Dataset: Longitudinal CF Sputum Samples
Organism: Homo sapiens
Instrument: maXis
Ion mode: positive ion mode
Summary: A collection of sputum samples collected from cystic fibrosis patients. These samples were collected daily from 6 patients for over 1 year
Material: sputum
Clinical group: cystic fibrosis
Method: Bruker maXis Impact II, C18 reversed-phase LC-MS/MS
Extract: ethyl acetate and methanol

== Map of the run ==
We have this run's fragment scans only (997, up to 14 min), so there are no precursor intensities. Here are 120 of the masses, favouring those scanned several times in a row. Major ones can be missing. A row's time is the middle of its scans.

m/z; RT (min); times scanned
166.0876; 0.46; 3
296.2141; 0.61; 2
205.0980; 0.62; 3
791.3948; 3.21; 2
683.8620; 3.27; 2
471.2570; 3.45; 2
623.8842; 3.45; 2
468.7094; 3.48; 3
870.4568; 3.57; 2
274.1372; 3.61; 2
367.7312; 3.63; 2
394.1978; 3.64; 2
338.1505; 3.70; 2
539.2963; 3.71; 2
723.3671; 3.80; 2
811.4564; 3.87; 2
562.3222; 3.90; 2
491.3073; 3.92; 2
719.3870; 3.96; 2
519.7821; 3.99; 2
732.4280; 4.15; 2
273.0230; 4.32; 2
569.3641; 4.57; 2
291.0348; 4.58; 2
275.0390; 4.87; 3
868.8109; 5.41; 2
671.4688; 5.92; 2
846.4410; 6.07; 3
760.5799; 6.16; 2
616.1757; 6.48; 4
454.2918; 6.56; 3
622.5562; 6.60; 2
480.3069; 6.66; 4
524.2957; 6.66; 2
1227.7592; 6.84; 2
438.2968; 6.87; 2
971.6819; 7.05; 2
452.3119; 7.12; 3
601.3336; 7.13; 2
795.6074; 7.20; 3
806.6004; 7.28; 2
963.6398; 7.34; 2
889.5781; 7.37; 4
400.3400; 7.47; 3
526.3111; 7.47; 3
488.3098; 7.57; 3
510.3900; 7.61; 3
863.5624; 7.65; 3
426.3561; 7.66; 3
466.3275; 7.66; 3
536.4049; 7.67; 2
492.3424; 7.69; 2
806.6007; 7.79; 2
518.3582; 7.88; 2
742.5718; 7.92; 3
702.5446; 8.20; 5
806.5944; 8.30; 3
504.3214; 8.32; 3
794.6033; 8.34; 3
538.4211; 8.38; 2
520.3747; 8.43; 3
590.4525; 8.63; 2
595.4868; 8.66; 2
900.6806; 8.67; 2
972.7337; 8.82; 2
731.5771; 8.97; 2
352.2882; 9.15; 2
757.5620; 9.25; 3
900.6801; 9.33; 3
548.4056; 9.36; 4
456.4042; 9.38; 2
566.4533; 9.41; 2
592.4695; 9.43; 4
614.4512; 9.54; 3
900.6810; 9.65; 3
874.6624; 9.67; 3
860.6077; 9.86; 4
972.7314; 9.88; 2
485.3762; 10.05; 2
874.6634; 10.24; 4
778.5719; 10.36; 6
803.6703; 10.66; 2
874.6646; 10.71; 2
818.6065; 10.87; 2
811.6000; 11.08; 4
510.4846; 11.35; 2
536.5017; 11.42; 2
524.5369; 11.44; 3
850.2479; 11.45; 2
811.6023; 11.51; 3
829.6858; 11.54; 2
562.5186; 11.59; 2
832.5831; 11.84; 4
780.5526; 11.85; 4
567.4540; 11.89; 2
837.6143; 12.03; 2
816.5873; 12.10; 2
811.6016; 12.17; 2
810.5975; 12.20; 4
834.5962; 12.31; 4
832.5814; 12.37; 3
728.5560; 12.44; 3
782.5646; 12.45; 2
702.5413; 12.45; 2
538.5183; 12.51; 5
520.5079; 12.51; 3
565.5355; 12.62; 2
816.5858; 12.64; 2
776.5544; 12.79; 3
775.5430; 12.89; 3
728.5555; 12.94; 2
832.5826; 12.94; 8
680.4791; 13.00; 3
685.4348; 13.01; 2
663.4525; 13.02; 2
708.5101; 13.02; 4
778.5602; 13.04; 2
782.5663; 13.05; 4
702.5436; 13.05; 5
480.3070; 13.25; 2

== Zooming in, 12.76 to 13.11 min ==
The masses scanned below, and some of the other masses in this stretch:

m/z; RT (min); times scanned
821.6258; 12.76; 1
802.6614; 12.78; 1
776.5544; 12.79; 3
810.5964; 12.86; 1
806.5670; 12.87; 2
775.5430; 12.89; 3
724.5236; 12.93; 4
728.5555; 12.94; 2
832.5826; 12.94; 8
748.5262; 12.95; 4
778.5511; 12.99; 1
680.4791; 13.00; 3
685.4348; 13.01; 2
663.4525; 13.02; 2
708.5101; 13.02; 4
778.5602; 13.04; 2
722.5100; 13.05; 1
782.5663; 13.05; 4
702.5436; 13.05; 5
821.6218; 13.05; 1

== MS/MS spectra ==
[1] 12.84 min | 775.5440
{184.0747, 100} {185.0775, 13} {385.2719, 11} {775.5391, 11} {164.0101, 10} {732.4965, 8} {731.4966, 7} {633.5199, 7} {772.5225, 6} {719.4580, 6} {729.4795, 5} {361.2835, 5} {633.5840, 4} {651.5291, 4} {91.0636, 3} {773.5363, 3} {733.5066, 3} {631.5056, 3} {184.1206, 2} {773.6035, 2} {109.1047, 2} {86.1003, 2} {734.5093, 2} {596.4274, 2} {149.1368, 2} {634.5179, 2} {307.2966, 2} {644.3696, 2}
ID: Best ion formula, uncertain: C45H77NO7P+. What was isolated is the M+1 isotope of that ion. (p = 0.80)

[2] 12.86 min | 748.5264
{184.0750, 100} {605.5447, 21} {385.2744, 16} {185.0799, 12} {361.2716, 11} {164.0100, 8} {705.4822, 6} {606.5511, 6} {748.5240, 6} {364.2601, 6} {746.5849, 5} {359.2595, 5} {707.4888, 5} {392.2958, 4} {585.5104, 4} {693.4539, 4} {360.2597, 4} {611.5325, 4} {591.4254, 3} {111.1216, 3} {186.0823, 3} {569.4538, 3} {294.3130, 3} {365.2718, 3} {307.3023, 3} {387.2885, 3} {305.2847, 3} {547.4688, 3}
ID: Ion C43H75NO7P+, likely [M+H]+ of C43H74NO7P; structure open. (p = 0.71). Likely class: Glycerophospholipids.
Annotated peaks: 164.0100 C4H7NO4P+ | 361.2716 C23H37O3+ | 385.2744 C25H37O3+ | 392.2958 C27H38NO+ | 705.4822 C41H70O7P+ | 748.5240 precursor

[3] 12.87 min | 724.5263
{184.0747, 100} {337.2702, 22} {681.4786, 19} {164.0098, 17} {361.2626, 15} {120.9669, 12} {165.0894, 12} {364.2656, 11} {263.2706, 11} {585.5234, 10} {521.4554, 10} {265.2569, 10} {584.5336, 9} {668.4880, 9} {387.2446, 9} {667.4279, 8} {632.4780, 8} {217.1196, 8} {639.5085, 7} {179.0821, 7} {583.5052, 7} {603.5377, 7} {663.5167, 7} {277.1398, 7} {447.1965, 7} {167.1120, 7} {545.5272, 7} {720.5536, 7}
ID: Best ion formula, uncertain: C41H75NO7P+. (p = 0.75). Likely class: Glycerophospholipids.
Annotated peaks: 120.9669 C2H2O4P+ | 164.0098 C4H7NO4P+ | 165.0894 C10H13O2+ | 179.0821 C7H16O3P+ | 263.2706 C19H35+ | 337.2702 C21H37O3+ | 521.4554 C33H61O4+ | 545.5272 C37H69O2+ | 583.5052 C39H67O3+ | 585.5234 C39H69O3+ | 603.5377 C39H71O4+ | 632.4780 C38H67NO4P+ | 639.5085 C38H72O5P+ | 681.4786 C39H70O7P+

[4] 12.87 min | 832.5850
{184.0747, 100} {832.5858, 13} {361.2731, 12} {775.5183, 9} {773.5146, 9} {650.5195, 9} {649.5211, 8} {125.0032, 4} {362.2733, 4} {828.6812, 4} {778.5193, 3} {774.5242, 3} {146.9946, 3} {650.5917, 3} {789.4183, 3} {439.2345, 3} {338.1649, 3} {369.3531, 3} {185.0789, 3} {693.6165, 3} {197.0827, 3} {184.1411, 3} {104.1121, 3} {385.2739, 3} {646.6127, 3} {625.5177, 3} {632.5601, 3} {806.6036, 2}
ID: Ion C48H83NO8P+, likely [M+H]+ of C48H82NO8P; structure open. (p = 0.97). Likely class: Glycerophospholipids.
Annotated peaks: 361.2731 C23H37O3+ | 649.5211 C43H69O4+ | 773.5146 C45H74O8P+ | 832.5858 precursor

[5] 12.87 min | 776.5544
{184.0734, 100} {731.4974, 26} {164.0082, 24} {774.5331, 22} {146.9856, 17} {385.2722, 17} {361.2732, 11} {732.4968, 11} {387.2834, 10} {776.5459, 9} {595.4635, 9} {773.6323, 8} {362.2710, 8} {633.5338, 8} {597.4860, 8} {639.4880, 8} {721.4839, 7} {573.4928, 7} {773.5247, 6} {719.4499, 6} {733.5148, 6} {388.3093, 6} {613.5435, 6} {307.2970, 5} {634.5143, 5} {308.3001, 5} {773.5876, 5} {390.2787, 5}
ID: Best ion formula, uncertain: C45H79NO7P+.
Annotated peaks: 307.2970 C21H39O+ | 361.2732 C23H37O3+ | 633.5338 C40H74O3P+ | 639.4880 C41H68O3P+ | 731.4974 C43H72O7P+ | 732.4968 C42H71NO7P+ | 733.5148 C43H74O7P+

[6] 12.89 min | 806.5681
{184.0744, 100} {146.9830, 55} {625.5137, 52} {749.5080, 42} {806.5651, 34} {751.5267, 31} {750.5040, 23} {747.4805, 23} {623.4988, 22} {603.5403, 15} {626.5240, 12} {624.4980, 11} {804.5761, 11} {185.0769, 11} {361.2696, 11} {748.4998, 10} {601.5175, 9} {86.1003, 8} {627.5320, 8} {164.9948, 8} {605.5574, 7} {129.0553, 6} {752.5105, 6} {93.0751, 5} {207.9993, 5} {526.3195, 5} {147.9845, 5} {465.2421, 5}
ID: Tentatively the lipid PC 38:6 (C46H80NO8P, [M+H]+). (p = 0.59).
Annotated peaks: 129.0553 C6H9O3+ | 146.9830 C4H4O4P+ | 164.9948 C4H6O5P+ | 207.9993 C5H7NO6P+ | 465.2421 C25H38O6P+ | 601.5175 C39H69O4+ | 627.5320 C41H71O4+ | 749.5080 C43H74O8P+ | 750.5040 C42H73NO8P+ | 751.5267 C43H76O8P+ | 806.5651 precursor

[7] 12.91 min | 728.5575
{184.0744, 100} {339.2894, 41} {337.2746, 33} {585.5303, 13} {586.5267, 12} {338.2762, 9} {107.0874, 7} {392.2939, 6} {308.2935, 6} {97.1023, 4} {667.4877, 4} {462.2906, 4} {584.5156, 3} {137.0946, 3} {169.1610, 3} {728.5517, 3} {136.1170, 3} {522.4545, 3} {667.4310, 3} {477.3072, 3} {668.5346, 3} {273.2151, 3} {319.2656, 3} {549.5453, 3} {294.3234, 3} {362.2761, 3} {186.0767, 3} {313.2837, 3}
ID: Best ion formula, uncertain: C41H79NO7P+. (p = 0.75). Likely class: Glycerophospholipids.
Annotated peaks: 308.2935 C20H38NO+ | 337.2746 C21H37O3+ | 339.2894 C21H39O3+ | 586.5267 C35H73NO3P+ | 728.5517 precursor

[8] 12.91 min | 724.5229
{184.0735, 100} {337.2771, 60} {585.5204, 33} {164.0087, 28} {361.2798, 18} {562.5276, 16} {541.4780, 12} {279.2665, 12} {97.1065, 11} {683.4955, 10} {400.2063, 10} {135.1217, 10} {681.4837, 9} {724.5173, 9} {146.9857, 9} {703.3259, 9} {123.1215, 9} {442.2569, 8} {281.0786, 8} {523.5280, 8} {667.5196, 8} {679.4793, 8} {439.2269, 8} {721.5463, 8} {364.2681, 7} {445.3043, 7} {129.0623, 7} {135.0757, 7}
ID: Best ion formula, uncertain: C39H76NNaO7P+. Another ion of the same compound would help confirm this. (p = 0.71).
Annotated peaks: 164.0087 C2H8NNaO4P+ | 585.5204 C37H70NaO3+ | 681.4837 C37H71NaO7P+ | 724.5173 precursor

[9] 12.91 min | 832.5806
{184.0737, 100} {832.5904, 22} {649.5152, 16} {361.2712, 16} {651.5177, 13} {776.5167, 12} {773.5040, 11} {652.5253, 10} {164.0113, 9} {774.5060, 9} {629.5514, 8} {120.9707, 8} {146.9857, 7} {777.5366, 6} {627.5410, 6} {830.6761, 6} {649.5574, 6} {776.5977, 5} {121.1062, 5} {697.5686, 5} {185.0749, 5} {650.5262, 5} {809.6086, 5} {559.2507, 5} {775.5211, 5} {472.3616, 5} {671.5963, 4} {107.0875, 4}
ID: Ion C48H83NO8P+, likely [M+H]+ of C48H82NO8P; structure open. (p = 0.84). Likely class: Glycerophospholipids.
Annotated peaks: 361.2712 C23H37O3+ | 671.5963 C44H79O4+ | 697.5686 C45H78O3P+ | 773.5040 C45H74O8P+ | 774.5060 C44H73NO8P+ | 775.5211 C45H76O8P+ | 776.5167 C44H75NO8P+ | 777.5366 C45H78O8P+

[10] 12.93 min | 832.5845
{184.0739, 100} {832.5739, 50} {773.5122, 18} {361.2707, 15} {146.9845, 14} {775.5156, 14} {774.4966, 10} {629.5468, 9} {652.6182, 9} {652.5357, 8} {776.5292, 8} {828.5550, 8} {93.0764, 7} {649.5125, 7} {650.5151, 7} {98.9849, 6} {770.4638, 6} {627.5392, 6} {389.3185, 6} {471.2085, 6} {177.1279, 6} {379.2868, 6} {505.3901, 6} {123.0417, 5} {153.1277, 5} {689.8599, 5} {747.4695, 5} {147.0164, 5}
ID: Ion C48H83NO8P+, likely [M+H]+ of C48H82NO8P; structure open. (p = 0.82). Likely class: Glycerophospholipids.
Annotated peaks: 98.9849 H4O4P+ | 146.9845 C4H4O4P+ | 153.1277 C10H17O+ | 177.1279 C12H17O+ | 361.2707 C23H37O3+ | 629.5468 C41H73O4+ | 652.5357 C39H75NO4P+ | 773.5122 C45H74O8P+ | 832.5739 precursor

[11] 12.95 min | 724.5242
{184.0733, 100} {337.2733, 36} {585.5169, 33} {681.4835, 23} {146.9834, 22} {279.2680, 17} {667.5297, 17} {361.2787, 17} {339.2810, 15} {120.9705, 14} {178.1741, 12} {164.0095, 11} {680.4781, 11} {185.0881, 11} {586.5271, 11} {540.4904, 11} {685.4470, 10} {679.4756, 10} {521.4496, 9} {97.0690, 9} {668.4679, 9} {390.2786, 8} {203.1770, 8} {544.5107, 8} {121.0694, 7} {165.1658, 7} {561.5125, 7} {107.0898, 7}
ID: Best ion formula, uncertain: C39H76NNaO7P+. Another ion of the same compound would help confirm this. (p = 0.70).
Annotated peaks: 146.9834 C4H4O4P+ | 279.2680 C19H35O+ | 337.2733 C21H37O3+ | 585.5169 C37H70NaO3+ | 681.4835 C37H71NaO7P+

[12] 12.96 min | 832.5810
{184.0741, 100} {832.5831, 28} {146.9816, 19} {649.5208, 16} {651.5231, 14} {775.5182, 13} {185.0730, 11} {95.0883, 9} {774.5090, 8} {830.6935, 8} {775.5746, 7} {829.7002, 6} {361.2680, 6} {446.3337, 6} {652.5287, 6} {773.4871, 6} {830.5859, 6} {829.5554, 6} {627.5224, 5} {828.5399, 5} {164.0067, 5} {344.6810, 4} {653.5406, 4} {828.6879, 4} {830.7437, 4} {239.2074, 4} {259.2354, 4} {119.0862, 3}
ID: Ion C48H83NO8P+, likely [M+H]+ of C48H82NO8P; structure open. (p = 0.75).
Annotated peaks: 649.5208 C43H69O4+ | 774.5090 C44H73NO8P+ | 832.5831 precursor

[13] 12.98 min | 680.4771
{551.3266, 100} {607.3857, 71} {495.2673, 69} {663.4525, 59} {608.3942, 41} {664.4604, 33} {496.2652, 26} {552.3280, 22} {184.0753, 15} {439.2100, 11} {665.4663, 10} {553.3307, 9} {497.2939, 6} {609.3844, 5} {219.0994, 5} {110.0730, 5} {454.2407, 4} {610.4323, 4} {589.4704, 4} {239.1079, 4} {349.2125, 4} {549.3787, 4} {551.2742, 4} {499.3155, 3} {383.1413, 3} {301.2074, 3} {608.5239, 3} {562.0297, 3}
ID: Tentatively Tris(2,4-di-tert-butylphenyl)phosphate, CC(C)(C)c1ccc(OP(=O)(Oc2ccc(C(C)(C)C)cc2C(C)(C)C)Oc2ccc(C(C)(C)C)cc2C(C)(C)C)c(C(C)(C)C)c1 (C42H63O4P, [M+NH4]+). (p = 0.58). Likely class: Organic phosphoric acids and derivatives.
Annotated peaks: 495.2673 C30H40O4P+ | 551.3266 C34H48O4P+ | 607.3857 C38H56O4P+ | 610.4323 C38H61NO3P+ | 663.4525 C42H64O4P+
Structure candidates for C42H63O4P [M+NH4]+, most likely first: Tris(2,4-di-tert-butylphenyl)phosphate, CC(C)(C)c1ccc(OP(=O)(Oc2ccc(C(C)(C)C)cc2C(C)(C)C)Oc2ccc(C(C)(C)C)cc2C(C)(C)C)c(C(C)(C)C)c1, p=0.58 | something else, p=0.42

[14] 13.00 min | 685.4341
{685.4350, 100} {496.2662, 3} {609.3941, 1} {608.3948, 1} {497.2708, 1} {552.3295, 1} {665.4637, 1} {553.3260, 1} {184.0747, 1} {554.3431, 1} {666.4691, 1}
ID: Appears at about the same time as scan 13, and together they fit one molecule, C42H63O4P, as [M+NH4]+ there and [M+Na]+ here. So this ion is probably C42H63NaO4P+.

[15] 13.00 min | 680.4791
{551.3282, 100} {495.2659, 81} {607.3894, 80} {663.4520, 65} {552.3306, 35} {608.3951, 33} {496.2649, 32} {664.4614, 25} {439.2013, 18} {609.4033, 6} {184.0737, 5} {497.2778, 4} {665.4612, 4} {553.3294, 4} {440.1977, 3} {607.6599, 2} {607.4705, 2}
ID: Tentatively Tris(2,4-di-tert-butylphenyl)phosphate, CC(C)(C)c1ccc(OP(=O)(Oc2ccc(C(C)(C)C)cc2C(C)(C)C)Oc2ccc(C(C)(C)C)cc2C(C)(C)C)c(C(C)(C)C)c1 (C42H63O4P, [M+NH4]+). (p = 0.63). Likely class: Organic phosphoric acids and derivatives.
Annotated peaks: 439.2013 C26H32O4P+ | 495.2659 C30H40O4P+ | 497.2778 C30H42O4P+ | 551.3282 C34H48O4P+ | 607.3894 C38H56O4P+ | 609.4033 C38H58O4P+ | 663.4520 C42H64O4P+
Structure candidates for C42H63O4P [M+NH4]+, most likely first: Tris(2,4-di-tert-butylphenyl)phosphate, CC(C)(C)c1ccc(OP(=O)(Oc2ccc(C(C)(C)C)cc2C(C)(C)C)Oc2ccc(C(C)(C)C)cc2C(C)(C)C)c(C(C)(C)C)c1, p=0.63 | something else, p=0.37

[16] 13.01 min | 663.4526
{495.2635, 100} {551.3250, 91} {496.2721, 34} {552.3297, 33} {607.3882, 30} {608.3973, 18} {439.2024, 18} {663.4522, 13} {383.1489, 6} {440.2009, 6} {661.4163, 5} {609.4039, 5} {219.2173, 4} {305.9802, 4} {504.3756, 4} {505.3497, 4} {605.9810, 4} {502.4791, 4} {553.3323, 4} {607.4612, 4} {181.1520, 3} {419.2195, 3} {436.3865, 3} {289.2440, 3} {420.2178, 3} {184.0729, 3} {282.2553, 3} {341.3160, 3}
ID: Comes out with scan 13, and the two masses fit one molecule, C42H63O4P, as [M+NH4]+ there and [M+H]+ here. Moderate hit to Tris(2,4-di-tert-butylphenyl)phosphate, CC(C)(C)c1ccc(OP(=O)(Oc2ccc(C(C)(C)C)cc2C(C)(C)C)Oc2ccc(C(C)(C)C)cc2C(C)(C)C)c(C(C)(C)C)c1; C42H63O4P as [M+H]+. The formula is firmer than the structure. Belongs to Organic acids and derivatives / Organic phosphoric acids and derivatives.
Annotated peaks: 439.2024 C26H32O4P+ | 495.2635 C30H40O4P+ | 551.3250 C34H48O4P+ | 607.3882 C38H56O4P+ | 609.4039 C38H58O4P+ | 663.4522 precursor

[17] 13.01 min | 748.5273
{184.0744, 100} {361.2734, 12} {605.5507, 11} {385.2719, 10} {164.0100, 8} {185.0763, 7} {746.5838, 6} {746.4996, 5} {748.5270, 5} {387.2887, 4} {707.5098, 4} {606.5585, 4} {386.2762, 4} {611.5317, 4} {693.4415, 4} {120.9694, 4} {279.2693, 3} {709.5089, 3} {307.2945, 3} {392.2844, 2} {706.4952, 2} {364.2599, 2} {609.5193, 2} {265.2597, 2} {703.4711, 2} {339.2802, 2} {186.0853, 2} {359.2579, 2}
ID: Best ion formula, uncertain: C43H75NO7P+. (p = 0.75). Likely class: Glycerophospholipids.
Annotated peaks: 164.0100 C4H7NO4P+ | 361.2734 C23H37O3+ | 387.2887 C25H39O3+ | 605.5507 C39H73O4+ | 606.5585 C42H72NO+ | 748.5270 precursor

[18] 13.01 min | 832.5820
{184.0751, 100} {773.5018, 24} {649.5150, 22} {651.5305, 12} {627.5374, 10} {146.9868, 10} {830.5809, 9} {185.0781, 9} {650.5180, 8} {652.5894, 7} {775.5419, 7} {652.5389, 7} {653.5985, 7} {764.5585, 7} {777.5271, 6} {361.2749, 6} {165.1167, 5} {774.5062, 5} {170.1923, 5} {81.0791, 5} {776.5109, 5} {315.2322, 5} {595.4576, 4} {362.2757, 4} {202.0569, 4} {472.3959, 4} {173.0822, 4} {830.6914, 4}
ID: Ion C48H83NO8P+, likely [M+H]+ of C48H82NO8P; structure open. (p = 0.82). Likely class: Glycerophospholipids.
Annotated peaks: 315.2322 C21H31O2+ | 764.5585 C44H79NO7P+

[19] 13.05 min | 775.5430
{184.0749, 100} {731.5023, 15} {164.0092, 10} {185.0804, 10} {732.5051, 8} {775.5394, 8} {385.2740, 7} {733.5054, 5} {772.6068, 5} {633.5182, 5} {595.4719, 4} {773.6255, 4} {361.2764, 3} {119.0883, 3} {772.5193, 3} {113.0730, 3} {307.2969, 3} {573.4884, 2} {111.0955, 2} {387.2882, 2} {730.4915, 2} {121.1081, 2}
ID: Best ion formula, uncertain: C45H77NO7P+. What was isolated is the M+1 isotope of that ion. (p = 0.79)

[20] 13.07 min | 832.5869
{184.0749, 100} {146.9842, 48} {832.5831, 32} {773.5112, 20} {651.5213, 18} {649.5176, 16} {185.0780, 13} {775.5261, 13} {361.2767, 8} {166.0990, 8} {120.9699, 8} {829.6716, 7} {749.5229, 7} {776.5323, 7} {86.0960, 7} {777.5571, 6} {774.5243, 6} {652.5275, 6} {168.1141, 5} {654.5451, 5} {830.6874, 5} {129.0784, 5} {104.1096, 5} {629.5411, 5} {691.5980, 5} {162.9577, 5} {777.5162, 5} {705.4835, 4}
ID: Probably PC 40:7, C48H82NO8P, as [M+H]+. (p = 0.81).
Annotated peaks: 86.0960 C5H12N+ | 146.9842 C4H4O4P+ | 705.4835 C41H70O7P+ | 749.5229 C47H74O5P+ | 773.5112 C45H74O8P+ | 775.5261 C45H76O8P+ | 832.5831 precursor

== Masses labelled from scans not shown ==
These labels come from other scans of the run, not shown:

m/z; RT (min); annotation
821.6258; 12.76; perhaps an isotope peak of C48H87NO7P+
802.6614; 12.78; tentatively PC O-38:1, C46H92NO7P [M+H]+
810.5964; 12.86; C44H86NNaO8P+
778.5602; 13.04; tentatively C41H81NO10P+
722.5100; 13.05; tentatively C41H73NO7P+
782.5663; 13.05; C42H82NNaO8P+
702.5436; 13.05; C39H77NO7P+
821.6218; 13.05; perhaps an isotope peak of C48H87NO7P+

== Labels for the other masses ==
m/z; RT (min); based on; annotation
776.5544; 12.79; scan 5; tentatively C45H79NO7P+
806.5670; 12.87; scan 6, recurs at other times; tentatively PC 38:6, C46H80NO8P [M+H]+ (perhaps background, or a peak's tail)
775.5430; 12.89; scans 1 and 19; perhaps an isotope peak of C45H77NO7P+
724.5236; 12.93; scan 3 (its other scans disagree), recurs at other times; tentatively C41H75NO7P+ (perhaps background, or a peak's tail)
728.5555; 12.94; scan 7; tentatively C41H79NO7P+
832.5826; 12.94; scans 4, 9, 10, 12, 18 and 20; likely PC 40:7, C48H82NO8P [M+H]+
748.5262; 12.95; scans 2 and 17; probably C43H74NO7P [M+H]+
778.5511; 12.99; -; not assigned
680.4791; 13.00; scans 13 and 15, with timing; probably [M+NH4]+ of the molecule that gives 663.4525 (tentatively Tris(2,4-di-tert-butylphenyl)phosphate or an isomer), usually a lab contaminant
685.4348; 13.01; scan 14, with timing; probably [M+Na]+ of the molecule that gives 663.4525 (tentatively Tris(2,4-di-tert-butylphenyl)phosphate or an isomer), usually a lab contaminant
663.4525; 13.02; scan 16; tentatively Tris(2,4-di-tert-butylphenyl)phosphate or an isomer, C42H63O4P [M+H]+, usually a lab contaminant
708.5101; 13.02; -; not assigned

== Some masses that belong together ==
- At 13.02 min, 3 masses probably come from one molecule, tentatively Tris(2,4-di-tert-butylphenyl)phosphate or an isomer (C42H63O4P), usually a lab contaminant: 663.4525 [M+H]+, 685.4348 [M+Na]+ and 680.4791 [M+NH4]+.